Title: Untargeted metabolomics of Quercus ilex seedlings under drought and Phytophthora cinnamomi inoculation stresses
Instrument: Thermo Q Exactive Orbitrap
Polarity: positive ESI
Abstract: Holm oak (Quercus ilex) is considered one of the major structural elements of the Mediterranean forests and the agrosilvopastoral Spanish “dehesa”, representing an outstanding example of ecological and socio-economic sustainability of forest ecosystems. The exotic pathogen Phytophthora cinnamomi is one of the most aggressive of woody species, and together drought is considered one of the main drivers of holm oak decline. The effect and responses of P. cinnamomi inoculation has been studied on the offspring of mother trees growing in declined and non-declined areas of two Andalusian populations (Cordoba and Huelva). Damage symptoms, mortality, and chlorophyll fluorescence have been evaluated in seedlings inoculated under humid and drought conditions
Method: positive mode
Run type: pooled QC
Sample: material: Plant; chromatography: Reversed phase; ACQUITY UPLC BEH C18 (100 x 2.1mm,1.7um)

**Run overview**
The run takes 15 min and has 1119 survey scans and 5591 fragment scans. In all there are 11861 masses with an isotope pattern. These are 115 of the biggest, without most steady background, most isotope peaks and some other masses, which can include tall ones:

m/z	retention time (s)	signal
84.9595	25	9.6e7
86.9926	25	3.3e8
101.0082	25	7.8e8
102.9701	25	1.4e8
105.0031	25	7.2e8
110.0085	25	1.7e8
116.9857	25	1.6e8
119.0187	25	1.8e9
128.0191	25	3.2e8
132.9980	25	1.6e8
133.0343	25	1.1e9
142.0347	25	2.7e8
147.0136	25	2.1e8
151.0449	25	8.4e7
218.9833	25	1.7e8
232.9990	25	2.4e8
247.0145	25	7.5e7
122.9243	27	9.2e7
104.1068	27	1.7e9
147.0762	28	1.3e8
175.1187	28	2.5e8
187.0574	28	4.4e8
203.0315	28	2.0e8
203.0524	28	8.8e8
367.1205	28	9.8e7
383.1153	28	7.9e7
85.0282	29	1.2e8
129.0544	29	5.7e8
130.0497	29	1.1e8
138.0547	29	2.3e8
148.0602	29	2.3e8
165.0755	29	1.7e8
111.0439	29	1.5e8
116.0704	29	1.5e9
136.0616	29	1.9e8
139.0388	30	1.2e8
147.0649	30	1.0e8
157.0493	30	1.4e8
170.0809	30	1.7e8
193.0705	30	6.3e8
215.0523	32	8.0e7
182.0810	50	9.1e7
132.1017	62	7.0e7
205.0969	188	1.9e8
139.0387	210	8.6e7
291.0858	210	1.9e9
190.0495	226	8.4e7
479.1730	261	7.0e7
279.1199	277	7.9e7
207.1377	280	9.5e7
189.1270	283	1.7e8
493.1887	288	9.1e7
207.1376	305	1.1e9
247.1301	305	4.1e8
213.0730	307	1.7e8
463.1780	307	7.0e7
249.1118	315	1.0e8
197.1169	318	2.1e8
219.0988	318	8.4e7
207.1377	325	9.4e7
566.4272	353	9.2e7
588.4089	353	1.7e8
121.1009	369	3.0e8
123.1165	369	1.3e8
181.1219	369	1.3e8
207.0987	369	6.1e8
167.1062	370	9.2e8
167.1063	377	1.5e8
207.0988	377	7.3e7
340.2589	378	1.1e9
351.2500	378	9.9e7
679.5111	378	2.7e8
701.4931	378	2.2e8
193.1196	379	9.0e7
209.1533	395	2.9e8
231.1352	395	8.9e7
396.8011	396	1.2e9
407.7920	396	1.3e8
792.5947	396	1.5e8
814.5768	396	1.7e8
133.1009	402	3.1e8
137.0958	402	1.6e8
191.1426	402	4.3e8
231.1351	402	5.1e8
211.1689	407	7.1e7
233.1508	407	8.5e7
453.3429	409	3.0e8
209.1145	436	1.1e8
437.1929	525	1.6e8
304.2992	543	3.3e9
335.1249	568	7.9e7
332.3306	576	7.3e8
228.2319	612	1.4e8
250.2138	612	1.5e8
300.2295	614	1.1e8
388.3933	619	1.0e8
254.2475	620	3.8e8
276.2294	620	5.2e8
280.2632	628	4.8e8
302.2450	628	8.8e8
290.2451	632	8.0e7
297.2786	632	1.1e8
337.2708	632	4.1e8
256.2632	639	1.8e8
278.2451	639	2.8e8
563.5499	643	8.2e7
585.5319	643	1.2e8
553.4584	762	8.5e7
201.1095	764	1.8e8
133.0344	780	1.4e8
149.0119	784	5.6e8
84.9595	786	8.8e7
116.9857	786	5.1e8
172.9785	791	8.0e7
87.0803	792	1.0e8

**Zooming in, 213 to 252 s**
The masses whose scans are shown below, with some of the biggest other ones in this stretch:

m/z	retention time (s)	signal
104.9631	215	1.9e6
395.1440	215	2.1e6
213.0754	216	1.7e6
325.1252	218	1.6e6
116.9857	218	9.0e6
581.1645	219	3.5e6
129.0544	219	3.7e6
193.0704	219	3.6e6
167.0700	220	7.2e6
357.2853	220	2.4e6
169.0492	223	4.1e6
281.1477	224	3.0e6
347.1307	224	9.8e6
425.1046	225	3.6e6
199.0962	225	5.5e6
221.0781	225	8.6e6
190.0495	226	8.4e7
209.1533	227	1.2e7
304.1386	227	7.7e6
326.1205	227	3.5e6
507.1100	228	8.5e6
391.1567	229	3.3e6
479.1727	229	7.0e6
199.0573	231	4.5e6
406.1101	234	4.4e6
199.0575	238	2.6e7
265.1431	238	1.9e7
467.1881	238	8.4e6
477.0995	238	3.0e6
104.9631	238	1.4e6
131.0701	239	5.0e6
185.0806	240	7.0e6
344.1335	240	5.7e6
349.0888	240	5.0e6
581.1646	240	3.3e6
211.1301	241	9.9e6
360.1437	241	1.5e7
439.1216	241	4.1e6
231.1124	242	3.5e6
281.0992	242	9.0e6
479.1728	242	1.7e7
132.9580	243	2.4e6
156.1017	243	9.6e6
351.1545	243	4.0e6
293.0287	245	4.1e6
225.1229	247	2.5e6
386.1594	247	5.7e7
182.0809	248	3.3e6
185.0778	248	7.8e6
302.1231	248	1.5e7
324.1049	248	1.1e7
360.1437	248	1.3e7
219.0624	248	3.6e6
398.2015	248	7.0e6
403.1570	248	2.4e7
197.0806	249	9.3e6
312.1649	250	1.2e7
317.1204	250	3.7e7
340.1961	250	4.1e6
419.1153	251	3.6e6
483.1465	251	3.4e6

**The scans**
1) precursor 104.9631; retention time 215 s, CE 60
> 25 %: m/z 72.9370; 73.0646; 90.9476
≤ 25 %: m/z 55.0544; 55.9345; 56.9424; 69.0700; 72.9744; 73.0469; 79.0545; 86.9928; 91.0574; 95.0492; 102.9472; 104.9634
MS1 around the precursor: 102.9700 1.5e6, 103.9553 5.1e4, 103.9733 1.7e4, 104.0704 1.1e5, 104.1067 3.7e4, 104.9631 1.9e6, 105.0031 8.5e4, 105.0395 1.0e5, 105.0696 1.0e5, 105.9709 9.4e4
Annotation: Probably not a sample metabolite as such: iron adduct ion, FeCH5O2+.

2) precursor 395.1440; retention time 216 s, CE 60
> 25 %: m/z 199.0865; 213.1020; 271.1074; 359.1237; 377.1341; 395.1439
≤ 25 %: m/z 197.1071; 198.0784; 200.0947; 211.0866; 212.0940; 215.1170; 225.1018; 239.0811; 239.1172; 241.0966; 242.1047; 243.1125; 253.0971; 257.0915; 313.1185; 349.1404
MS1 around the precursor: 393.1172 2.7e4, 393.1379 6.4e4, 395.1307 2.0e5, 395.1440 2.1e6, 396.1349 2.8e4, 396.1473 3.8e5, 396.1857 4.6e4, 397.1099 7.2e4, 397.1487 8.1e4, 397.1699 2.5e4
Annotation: Likely formula C18H22N2O8 ([M+H]+, ion C18H23N2O8+).
Fragment ions:
  197.1071: C13H13N2+
  198.0784: C12H10N2O+•
  199.0865: C12H11N2O+
  200.0947: C12H12N2O+•
  211.0866: C13H11N2O+
  212.0940: C13H12N2O+•
  213.1020: C13H13N2O+
  215.1170: C13H15N2O+
  225.1018: C14H13N2O+
  239.1172: C15H15N2O+
  241.0966: C14H13N2O2+
  242.1047: C14H14N2O2+•
  243.1125: C14H15N2O2+
  253.0971: C15H13N2O2+
  257.0915: C14H13N2O3+
  271.1074: C15H15N2O3+
  313.1185: C17H17N2O4+
  359.1237: C18H19N2O6+
  377.1341: C18H21N2O7+
  395.1439: C18H23N2O8+ (precursor)

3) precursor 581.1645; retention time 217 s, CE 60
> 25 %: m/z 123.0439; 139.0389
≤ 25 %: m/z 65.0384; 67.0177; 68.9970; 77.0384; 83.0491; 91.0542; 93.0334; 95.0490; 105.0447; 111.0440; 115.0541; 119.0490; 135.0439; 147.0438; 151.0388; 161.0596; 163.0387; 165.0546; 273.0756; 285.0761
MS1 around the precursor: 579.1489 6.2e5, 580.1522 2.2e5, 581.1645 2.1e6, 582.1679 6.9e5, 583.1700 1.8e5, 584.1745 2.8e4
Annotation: The ion is C30H29O12+. Class: Flavonoids.
Fragment ions:
  65.0384: C5H5+
  68.9970: C3HO2+
  91.0542: C7H7+
  95.0490: C6H7O+
  111.0440: C6H7O2+
  119.0490: C8H7O+
  123.0439: C7H7O2+
  135.0439: C8H7O2+
  139.0389: C7H7O3+
  147.0438: C9H7O2+
  163.0387: C9H7O3+
  165.0546: C9H9O3+
  273.0756: C15H13O5+

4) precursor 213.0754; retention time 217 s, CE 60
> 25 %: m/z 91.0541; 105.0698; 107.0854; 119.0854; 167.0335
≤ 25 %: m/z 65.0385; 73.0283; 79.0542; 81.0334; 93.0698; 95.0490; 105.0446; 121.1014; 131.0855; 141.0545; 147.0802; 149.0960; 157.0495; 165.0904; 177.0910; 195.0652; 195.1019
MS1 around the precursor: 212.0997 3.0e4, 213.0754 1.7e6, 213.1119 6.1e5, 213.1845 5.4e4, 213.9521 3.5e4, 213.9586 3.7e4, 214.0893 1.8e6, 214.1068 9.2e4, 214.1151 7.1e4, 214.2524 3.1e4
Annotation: Likely formula C10H12O5 ([M+H]+, ion C10H13O5+).
Fragment ions:
  65.0385: C5H5+
  73.0283: C3H5O2+
  79.0542: C6H7+
  81.0334: C5H5O+
  91.0541: C7H7+
  93.0698: C7H9+
  95.0490: C6H7O+
  105.0698: C8H9+
  107.0854: C8H11+
  141.0545: C7H9O3+
  157.0495: C7H9O4+
  167.0335: C8H7O4+
  195.0652: C10H11O4+
Structure candidates for C10H12O5 [M+H]+, most likely first:
  COc1cc(C(=O)CCO)cc(O)c1O (in silico): 12%
  other: 88%

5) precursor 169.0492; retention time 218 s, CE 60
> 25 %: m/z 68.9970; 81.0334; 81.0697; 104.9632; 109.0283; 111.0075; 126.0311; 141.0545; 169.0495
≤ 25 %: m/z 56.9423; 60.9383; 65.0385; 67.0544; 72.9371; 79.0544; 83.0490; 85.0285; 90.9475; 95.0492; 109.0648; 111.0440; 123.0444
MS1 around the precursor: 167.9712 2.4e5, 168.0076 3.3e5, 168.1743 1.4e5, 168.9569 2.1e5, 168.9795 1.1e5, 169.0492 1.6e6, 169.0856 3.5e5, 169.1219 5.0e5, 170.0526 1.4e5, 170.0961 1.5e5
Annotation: Likely formula C8H8O4 ([M+H]+, ion C8H9O4+).
Fragment ions:
  65.0385: C5H5+
  67.0544: C5H7+
  68.9970: C3HO2+
  79.0544: C6H7+
  81.0334: C5H5O+
  81.0697: C6H9+
  83.0490: C5H7O+
  85.0285: C4H5O2+
  95.0492: C6H7O+
  109.0283: C6H5O2+
  111.0075: C5H3O3+
  111.0440: C6H7O2+
  123.0444: C7H7O2+
  126.0311: C6H6O3+•
  141.0545: C7H9O3+
  169.0495: C8H9O4+ (precursor)

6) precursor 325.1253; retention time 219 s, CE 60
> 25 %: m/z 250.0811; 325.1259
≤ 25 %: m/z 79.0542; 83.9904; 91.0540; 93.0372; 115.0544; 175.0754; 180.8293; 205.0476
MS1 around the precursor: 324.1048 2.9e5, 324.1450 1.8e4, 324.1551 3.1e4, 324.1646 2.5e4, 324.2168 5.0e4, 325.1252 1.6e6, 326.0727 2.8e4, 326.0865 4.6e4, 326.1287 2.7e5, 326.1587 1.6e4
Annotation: Likely formula C14H22O7 ([M+Na]+, ion C14H22NaO7+).
Fragment ions:
  79.0542: C6H7+
  91.0540: C7H7+
  115.0544: C9H7+
  175.0754: C11H11O2+
  205.0476: C9H10NaO4+
  250.0811: C11H15NaO5+•
  325.1259: C14H22NaO7+ (precursor)

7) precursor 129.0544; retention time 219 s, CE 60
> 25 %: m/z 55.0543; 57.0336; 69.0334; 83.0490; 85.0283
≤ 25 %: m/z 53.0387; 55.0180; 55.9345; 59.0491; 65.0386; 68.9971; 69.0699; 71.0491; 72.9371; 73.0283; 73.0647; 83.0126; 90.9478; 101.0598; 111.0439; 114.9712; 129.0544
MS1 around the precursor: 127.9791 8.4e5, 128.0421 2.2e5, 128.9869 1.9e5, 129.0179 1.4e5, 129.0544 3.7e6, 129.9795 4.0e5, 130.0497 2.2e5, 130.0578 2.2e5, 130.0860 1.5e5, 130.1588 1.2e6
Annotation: The ion is C6H9O3+. Possibly formed in the source.
Fragment ions:
  55.0180: C3H3O+
  55.0543: C4H7+
  57.0336: C3H5O+
  59.0491: C3H7O+
  65.0386: C5H5+
  68.9971: C3HO2+
  69.0334: C4H5O+
  73.0283: C3H5O2+
  83.0490: C5H7O+
  85.0283: C4H5O2+
  111.0439: C6H7O2+
  129.0544: C6H9O3+ (precursor)

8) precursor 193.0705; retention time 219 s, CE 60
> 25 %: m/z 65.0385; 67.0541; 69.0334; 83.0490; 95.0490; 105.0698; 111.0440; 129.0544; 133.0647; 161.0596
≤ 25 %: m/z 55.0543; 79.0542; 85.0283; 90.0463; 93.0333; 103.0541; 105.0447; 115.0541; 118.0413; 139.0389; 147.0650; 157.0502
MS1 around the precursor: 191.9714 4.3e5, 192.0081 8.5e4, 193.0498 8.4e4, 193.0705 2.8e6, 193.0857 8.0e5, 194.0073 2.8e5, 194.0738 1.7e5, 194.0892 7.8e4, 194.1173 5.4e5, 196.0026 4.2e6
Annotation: C7H12O6, [M+H]+: Quinic acid or an isomer (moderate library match). O=C(O)C1(O)CC(O)C(O)C(O)C1.
Fragment ions:
  55.0543: C4H7+
  65.0385: C5H5+
  67.0541: C5H7+
  69.0334: C4H5O+
  83.0490: C5H7O+
  85.0283: C4H5O2+
  93.0333: C6H5O+
  95.0490: C6H7O+
  111.0440: C6H7O2+
  129.0544: C6H9O3+
  139.0389: C7H7O3+
  147.0650: C6H11O4+

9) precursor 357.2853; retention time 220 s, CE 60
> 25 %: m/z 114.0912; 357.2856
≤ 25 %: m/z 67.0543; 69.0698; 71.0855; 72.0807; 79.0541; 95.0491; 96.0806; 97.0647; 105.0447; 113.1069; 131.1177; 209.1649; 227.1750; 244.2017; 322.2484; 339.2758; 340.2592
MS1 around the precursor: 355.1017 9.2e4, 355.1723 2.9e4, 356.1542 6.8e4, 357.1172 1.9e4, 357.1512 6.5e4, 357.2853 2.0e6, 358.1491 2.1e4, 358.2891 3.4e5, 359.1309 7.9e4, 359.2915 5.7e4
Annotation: Likely formula C18H36N4O3 ([M+H]+, ion C18H37N4O3+).
Fragment ions:
  69.0698: C5H9+
  72.0807: C4H10N+
  79.0541: C6H7+
  96.0806: C6H10N+
  97.0647: C6H9O+
  113.1069: C6H13N2+
  114.0912: C6H12NO+
  131.1177: C6H15N2O+
  209.1649: C12H21N2O+
  227.1750: C12H23N2O2+
  244.2017: C12H26N3O2+
  339.2758: C18H35N4O2+
  340.2592: C18H34N3O3+
  357.2856: C18H37N4O3+ (precursor)
Structure candidates for C18H36N4O3 [M+H]+, most likely first:
  NCCCCCC(=O)NCCCCCC(=O)NCCCCCC(N)=O (in silico): 21%
  other: 79%

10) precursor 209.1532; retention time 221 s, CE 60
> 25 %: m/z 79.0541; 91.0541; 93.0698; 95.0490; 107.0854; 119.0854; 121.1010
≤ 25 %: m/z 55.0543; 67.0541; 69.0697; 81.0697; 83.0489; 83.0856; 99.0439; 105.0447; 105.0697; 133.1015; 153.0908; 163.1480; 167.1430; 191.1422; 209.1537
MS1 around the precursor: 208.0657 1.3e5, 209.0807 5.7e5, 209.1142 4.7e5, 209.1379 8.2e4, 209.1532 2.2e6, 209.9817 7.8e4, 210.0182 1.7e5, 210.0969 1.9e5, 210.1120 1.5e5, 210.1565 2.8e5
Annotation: The ion is C13H21O2+.
Fragment ions:
  55.0543: C4H7+
  67.0541: C5H7+
  69.0697: C5H9+
  79.0541: C6H7+
  81.0697: C6H9+
  83.0489: C5H7O+
  83.0856: C6H11+
  91.0541: C7H7+
  93.0698: C7H9+
  95.0490: C6H7O+
  99.0439: C5H7O2+
  105.0697: C8H9+
  107.0854: C8H11+
  119.0854: C9H11+
  121.1010: C9H13+
  133.1015: C10H13+
  153.0908: C9H13O2+
  163.1480: C12H19+
  167.1430: C11H19O+
  191.1422: C13H19O+
  209.1537: C13H21O2+ (precursor)

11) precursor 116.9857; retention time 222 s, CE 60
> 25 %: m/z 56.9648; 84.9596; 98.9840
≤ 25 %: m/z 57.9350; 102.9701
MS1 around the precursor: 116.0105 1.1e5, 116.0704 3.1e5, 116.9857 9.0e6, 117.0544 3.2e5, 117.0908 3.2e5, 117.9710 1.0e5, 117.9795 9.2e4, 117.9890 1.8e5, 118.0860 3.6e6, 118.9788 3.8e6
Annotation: Likely inorganic or metal-containing ion.

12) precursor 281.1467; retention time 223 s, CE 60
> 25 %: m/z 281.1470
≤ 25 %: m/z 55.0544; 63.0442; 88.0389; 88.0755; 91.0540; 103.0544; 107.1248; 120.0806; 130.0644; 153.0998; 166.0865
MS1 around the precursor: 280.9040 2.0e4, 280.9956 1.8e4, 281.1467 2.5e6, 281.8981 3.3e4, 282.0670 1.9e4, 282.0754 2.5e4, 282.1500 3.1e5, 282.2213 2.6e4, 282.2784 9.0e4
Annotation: Likely formula C12H22N2O4 ([M+Na]+, ion C12H22N2NaO4+). Another ion of the same compound would help confirm this.
Fragment ions:
  55.0544: C4H7+
  63.0442: C2H7O2+
  88.0389: C3H6NO2+
  88.0755: C4H10NO+
  91.0540: C7H7+
  103.0544: C8H7+
  120.0806: C8H10N+
  130.0644: C9H8N+
  153.0998: C6H14N2NaO+
  166.0865: C9H12NO2+
  281.1470: C12H22N2NaO4+ (precursor)

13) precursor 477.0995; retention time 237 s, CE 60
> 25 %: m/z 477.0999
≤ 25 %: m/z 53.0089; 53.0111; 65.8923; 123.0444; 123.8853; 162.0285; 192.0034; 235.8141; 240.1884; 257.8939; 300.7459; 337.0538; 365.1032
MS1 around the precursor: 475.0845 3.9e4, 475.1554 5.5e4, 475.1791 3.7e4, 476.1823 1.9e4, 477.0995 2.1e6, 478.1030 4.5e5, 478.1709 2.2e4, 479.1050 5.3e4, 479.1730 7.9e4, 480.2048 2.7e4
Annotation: Small ions: 123.0444 C7H7O2+. Formula candidates: C14H23N4NaO11P+ 0.14. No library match.

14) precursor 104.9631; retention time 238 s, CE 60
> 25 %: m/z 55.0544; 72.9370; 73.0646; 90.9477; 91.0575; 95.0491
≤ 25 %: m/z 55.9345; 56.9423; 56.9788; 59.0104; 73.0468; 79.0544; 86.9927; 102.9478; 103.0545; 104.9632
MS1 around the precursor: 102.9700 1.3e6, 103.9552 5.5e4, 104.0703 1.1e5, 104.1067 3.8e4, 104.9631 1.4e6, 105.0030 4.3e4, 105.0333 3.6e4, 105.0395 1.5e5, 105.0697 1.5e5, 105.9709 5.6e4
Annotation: Probably not a sample metabolite as such: iron adduct ion, FeCH5O2+.

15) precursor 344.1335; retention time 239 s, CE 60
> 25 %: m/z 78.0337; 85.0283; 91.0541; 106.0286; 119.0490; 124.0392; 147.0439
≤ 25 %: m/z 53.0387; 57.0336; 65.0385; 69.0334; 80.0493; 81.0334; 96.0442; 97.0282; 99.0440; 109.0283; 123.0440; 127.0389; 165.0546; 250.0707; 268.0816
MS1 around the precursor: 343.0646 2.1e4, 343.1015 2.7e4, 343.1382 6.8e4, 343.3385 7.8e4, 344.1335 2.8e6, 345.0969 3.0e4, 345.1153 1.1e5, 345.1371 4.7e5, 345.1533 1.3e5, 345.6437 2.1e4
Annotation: The ion is C15H22NO8+. A better scan would help confirm this.
Fragment ions:
  65.0385: C5H5+
  69.0334: C4H5O+
  78.0337: C5H4N+
  80.0493: C5H6N+
  81.0334: C5H5O+
  85.0283: C4H5O2+
  91.0541: C7H7+
  96.0442: C5H6NO+
  97.0282: C5H5O2+
  106.0286: C6H4NO+
  109.0283: C6H5O2+
  119.0490: C8H7O+
  124.0392: C6H6NO2+
  127.0389: C6H7O3+
  147.0439: C9H7O2+
  165.0546: C9H9O3+
  250.0707: C12H12NO5+
  268.0816: C12H14NO6+

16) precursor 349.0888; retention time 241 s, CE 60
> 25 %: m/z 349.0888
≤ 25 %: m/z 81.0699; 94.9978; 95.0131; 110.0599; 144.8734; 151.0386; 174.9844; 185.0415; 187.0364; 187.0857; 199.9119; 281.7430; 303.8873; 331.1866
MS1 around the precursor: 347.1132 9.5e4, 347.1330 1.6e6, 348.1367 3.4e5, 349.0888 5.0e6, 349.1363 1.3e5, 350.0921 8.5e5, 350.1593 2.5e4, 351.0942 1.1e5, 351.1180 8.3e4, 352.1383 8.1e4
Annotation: Best ion formula, uncertain: C15H18NaO8+.
Fragment ions:
  81.0699: C6H9+
  95.0131: C5H3O2+
  151.0386: C8H7O3+
  185.0415: C6H10NaO5+
  187.0364: C9H8NaO3+
  349.0888: C15H18NaO8+ (precursor)

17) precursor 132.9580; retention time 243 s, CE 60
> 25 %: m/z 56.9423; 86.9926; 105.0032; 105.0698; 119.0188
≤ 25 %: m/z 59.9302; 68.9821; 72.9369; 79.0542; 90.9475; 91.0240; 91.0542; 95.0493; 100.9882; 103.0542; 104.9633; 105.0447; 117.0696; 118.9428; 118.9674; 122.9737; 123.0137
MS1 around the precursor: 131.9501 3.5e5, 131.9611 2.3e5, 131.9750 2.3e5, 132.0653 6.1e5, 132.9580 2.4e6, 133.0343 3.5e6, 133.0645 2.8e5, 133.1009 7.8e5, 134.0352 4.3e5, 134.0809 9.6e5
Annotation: Likely inorganic or metal-containing ion. A better scan would help confirm this. The spectrum may be mixed.

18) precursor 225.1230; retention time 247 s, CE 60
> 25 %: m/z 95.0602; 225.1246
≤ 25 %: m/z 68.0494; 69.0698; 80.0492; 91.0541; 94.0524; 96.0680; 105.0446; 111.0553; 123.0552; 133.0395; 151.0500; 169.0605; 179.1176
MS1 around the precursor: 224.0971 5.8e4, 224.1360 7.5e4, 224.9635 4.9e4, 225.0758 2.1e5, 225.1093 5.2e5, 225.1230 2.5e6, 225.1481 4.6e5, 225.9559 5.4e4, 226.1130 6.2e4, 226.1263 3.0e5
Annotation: Likely formula C11H16N2O3 ([M+H]+, ion C11H17N2O3+).
Fragment ions:
  95.0602: C5H7N2+
  105.0446: C6H5N2+
  111.0553: C5H7N2O+
  123.0552: C6H7N2O+
  151.0500: C7H7N2O2+
  169.0605: C7H9N2O3+
  179.1176: C10H15N2O+
  225.1246: C11H17N2O3+ (precursor)

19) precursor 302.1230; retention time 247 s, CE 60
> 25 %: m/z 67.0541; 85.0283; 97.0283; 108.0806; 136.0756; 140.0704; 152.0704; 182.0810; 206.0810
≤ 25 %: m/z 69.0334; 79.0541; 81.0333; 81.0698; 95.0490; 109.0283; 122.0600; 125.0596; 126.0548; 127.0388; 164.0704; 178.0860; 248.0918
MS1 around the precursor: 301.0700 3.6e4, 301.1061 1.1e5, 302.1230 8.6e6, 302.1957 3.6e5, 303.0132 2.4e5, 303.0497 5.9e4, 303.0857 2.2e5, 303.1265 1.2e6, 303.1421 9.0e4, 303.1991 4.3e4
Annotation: The ion is C13H20NO7+.
Fragment ions:
  67.0541: C5H7+
  69.0334: C4H5O+
  79.0541: C6H7+
  81.0333: C5H5O+
  81.0698: C6H9+
  85.0283: C4H5O2+
  95.0490: C6H7O+
  97.0283: C5H5O2+
  108.0806: C7H10N+
  109.0283: C6H5O2+
  122.0600: C7H8NO+
  125.0596: C7H9O2+
  126.0548: C6H8NO2+
  127.0388: C6H7O3+
  136.0756: C8H10NO+
  140.0704: C7H10NO2+
  152.0704: C8H10NO2+
  164.0704: C9H10NO2+
  178.0860: C10H12NO2+
  182.0810: C9H12NO3+
  206.0810: C11H12NO3+
  248.0918: C13H14NO4+

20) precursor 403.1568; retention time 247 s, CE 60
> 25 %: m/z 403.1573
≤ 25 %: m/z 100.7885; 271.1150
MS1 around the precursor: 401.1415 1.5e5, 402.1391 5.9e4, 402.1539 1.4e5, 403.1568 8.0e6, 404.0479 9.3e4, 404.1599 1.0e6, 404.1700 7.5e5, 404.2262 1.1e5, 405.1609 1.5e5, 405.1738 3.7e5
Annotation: Tentatively C=C(C)CCOC1OC(COC2OCC(O)C(O)C2O)C(O)C(O)C1O or a related isomer (C16H28O10, [M+Na]+). Another ion of the same compound would help confirm this.
Fragment ions:
  271.1150: C11H20NaO6+
  403.1573: C16H28NaO10+ (precursor)

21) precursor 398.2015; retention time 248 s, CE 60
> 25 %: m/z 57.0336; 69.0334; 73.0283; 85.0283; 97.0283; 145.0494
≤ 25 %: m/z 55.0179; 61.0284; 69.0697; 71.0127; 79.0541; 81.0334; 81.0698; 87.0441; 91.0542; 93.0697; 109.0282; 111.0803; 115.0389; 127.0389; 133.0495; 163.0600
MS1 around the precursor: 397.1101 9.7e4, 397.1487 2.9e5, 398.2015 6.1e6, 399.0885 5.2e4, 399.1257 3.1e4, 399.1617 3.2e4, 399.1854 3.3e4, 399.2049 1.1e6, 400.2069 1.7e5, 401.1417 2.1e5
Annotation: Elutes with scan 20, and the two masses fit one molecule, C16H28O10, as [M+Na]+ there and [M+NH4]+ here. Tentatively C=C(C)CCOC1OC(COC2OCC(O)C(O)C2O)C(O)C(O)C1O or a related isomer (C16H28O10, [M+NH4]+). Class: Fatty Acyls.
Fragment ions:
  55.0179: C3H3O+
  57.0336: C3H5O+
  61.0284: C2H5O2+
  69.0334: C4H5O+
  69.0697: C5H9+
  71.0127: C3H3O2+
  73.0283: C3H5O2+
  79.0541: C6H7+
  81.0334: C5H5O+
  81.0698: C6H9+
  85.0283: C4H5O2+
  87.0441: C4H7O2+
  91.0542: C7H7+
  93.0697: C7H9+
  97.0283: C5H5O2+
  109.0282: C6H5O2+
  111.0803: C7H11O+
  115.0389: C5H7O3+
  127.0389: C6H7O3+
  133.0495: C5H9O4+
  145.0494: C6H9O4+
  163.0600: C6H11O5+

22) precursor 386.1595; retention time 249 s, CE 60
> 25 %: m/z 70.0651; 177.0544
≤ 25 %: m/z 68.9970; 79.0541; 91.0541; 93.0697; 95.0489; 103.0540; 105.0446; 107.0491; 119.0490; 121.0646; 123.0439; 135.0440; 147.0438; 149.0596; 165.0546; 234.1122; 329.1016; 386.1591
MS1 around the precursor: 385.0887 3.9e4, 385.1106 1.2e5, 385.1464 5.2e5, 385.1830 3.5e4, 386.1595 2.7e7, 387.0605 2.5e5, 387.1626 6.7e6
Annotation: The ion is C21H24NO6+. Another ion of the same compound would help confirm this.
Fragment ions:
  68.9970: C3HO2+
  70.0651: C4H8N+
  91.0541: C7H7+
  95.0489: C6H7O+
  119.0490: C8H7O+
  121.0646: C8H9O+
  123.0439: C7H7O2+
  147.0438: C9H7O2+
  149.0596: C9H9O2+
  177.0544: C10H9O3+
  329.1016: C18H17O6+
  386.1591: C21H24NO6+ (precursor)

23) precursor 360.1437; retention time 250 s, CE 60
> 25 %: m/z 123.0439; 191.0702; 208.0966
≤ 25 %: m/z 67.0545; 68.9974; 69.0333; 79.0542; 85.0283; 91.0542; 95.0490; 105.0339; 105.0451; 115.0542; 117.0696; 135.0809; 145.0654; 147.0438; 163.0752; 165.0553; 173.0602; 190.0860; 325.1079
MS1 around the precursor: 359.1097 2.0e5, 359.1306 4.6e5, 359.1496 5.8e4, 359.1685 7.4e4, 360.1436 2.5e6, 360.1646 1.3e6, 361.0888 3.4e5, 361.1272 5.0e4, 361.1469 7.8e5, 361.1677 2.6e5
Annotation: Likely formula C19H21NO6 ([M+H]+, ion C19H22NO6+). Class: Flavonoids.
Fragment ions:
  67.0545: C5H7+
  68.9974: C3HO2+
  69.0333: C4H5O+
  79.0542: C6H7+
  85.0283: C4H5O2+
  91.0542: C7H7+
  95.0490: C6H7O+
  105.0339: C7H5O+
  115.0542: C9H7+
  117.0696: C9H9+
  123.0439: C7H7O2+
  135.0809: C9H11O+
  145.0654: C10H9O+
  147.0438: C9H7O2+
  163.0752: C10H11O2+
  165.0553: C9H9O3+
  173.0602: C11H9O2+
  190.0860: C11H12NO2+
  191.0702: C11H11O3+
  208.0966: C11H14NO3+
Structure candidates for C19H21NO6 [M+H]+, most likely first:
  Oc1ccc(C2Oc3cc(O)c(C4CCCN4)c(O)c3CC2O)cc1O (in silico): 12%
  Oc1ccc(C2Oc3c(c(O)cc(O)c3C3CCCN3)CC2O)cc1O (in silico): 6%
  other: 82%

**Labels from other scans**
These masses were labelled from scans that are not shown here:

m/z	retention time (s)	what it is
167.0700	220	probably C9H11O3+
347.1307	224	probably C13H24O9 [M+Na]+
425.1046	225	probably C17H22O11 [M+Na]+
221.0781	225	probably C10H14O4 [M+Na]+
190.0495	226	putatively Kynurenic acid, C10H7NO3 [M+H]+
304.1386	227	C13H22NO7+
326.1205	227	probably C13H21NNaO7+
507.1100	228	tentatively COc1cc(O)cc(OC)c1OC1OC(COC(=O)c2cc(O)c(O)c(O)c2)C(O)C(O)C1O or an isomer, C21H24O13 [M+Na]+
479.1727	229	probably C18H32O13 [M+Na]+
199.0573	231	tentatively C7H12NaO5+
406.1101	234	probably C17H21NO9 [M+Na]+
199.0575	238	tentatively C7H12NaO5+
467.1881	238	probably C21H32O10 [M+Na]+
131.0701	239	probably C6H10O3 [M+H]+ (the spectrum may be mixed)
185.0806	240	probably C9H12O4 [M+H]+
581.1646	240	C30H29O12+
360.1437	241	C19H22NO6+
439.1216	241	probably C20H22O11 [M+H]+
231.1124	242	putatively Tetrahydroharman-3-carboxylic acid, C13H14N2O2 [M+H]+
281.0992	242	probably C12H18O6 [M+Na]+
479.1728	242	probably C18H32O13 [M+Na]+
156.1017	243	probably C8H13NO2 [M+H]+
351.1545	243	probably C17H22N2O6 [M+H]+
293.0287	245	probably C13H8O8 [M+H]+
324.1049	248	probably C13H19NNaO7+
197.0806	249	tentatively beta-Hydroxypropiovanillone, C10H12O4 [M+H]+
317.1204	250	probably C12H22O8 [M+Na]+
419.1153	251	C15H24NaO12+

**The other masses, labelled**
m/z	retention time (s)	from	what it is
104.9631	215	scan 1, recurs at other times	probably an iron adduct ion (perhaps background, or a peak's tail)
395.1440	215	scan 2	probably C18H22N2O8 [M+H]+
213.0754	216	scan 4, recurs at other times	probably C10H12O5 [M+H]+ (perhaps background, or a peak's tail)
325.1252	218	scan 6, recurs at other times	probably C14H22O7 [M+Na]+ (perhaps background, or a peak's tail)
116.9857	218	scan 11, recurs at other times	probably an inorganic or metal-containing ion (perhaps background, or a peak's tail)
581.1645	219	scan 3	C30H29O12+
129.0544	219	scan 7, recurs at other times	C6H9O3+ (perhaps background, or a peak's tail)
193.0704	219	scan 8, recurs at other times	tentatively Quinic acid or an isomer, C7H12O6 [M+H]+ (perhaps background, or a peak's tail)
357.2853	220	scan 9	probably C18H36N4O3 [M+H]+
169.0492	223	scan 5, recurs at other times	probably C8H8O4 [M+H]+ (perhaps background, or a peak's tail)
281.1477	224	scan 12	probably C12H22N2O4 [M+Na]+
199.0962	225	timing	probably [M+H]+ of the molecule that gives 221.0781 (C10H14O4)
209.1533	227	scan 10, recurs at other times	C13H21O2+ (perhaps background, or a peak's tail)
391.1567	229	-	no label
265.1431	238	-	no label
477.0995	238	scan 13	no label
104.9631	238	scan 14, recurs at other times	probably an iron adduct ion (perhaps background, or a peak's tail)
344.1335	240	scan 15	probably C15H22NO8+
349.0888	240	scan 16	tentatively C15H18NaO8+
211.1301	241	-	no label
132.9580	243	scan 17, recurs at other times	probably an inorganic or metal-containing ion (perhaps background, or a peak's tail)
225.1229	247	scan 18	probably C11H16N2O3 [M+H]+
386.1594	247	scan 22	probably C21H24NO6+
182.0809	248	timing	probably an in-source fragment of the molecule that gives 302.1231 (C13H20NO7+)
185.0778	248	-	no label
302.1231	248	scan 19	C13H20NO7+
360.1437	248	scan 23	probably C19H21NO6 [M+H]+
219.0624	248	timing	probably [M+Na]+ of the molecule that gives 197.0806 (tentatively beta-Hydroxypropiovanillone)
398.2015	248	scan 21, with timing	probably [M+NH4]+ of the molecule that gives 403.1570 (tentatively C=C(C)CCOC1OC(COC2OCC(O)C(O)C2O)C(O)C(O)C1O or an isomer)
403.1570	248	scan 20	tentatively C=C(C)CCOC1OC(COC2OCC(O)C(O)C2O)C(O)C(O)C1O or an isomer, C16H28O10 [M+Na]+
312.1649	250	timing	probably [M+NH4]+ of the molecule that gives 317.1204 (C12H22O8)
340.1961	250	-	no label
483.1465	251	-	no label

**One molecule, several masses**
- At 225 s, 2 masses probably come from one molecule, C10H14O4: 221.0781 [M+Na]+ and 199.0962 [M+H]+.
- At 248 s, 2 masses probably come from one molecule, tentatively C=C(C)CCOC1OC(COC2OCC(O)C(O)C2O)C(O)C(O)C1O or an isomer (C16H28O10): 403.1570 [M+Na]+ and 398.2015 [M+NH4]+.
- At 249 s, 2 masses probably come from one molecule, tentatively beta-Hydroxypropiovanillone (C10H12O4): 197.0806 [M+H]+ and 219.0624 [M+Na]+.
- At 250 s, 2 masses probably come from one molecule, C12H22O8: 317.1204 [M+Na]+ and 312.1649 [M+NH4]+.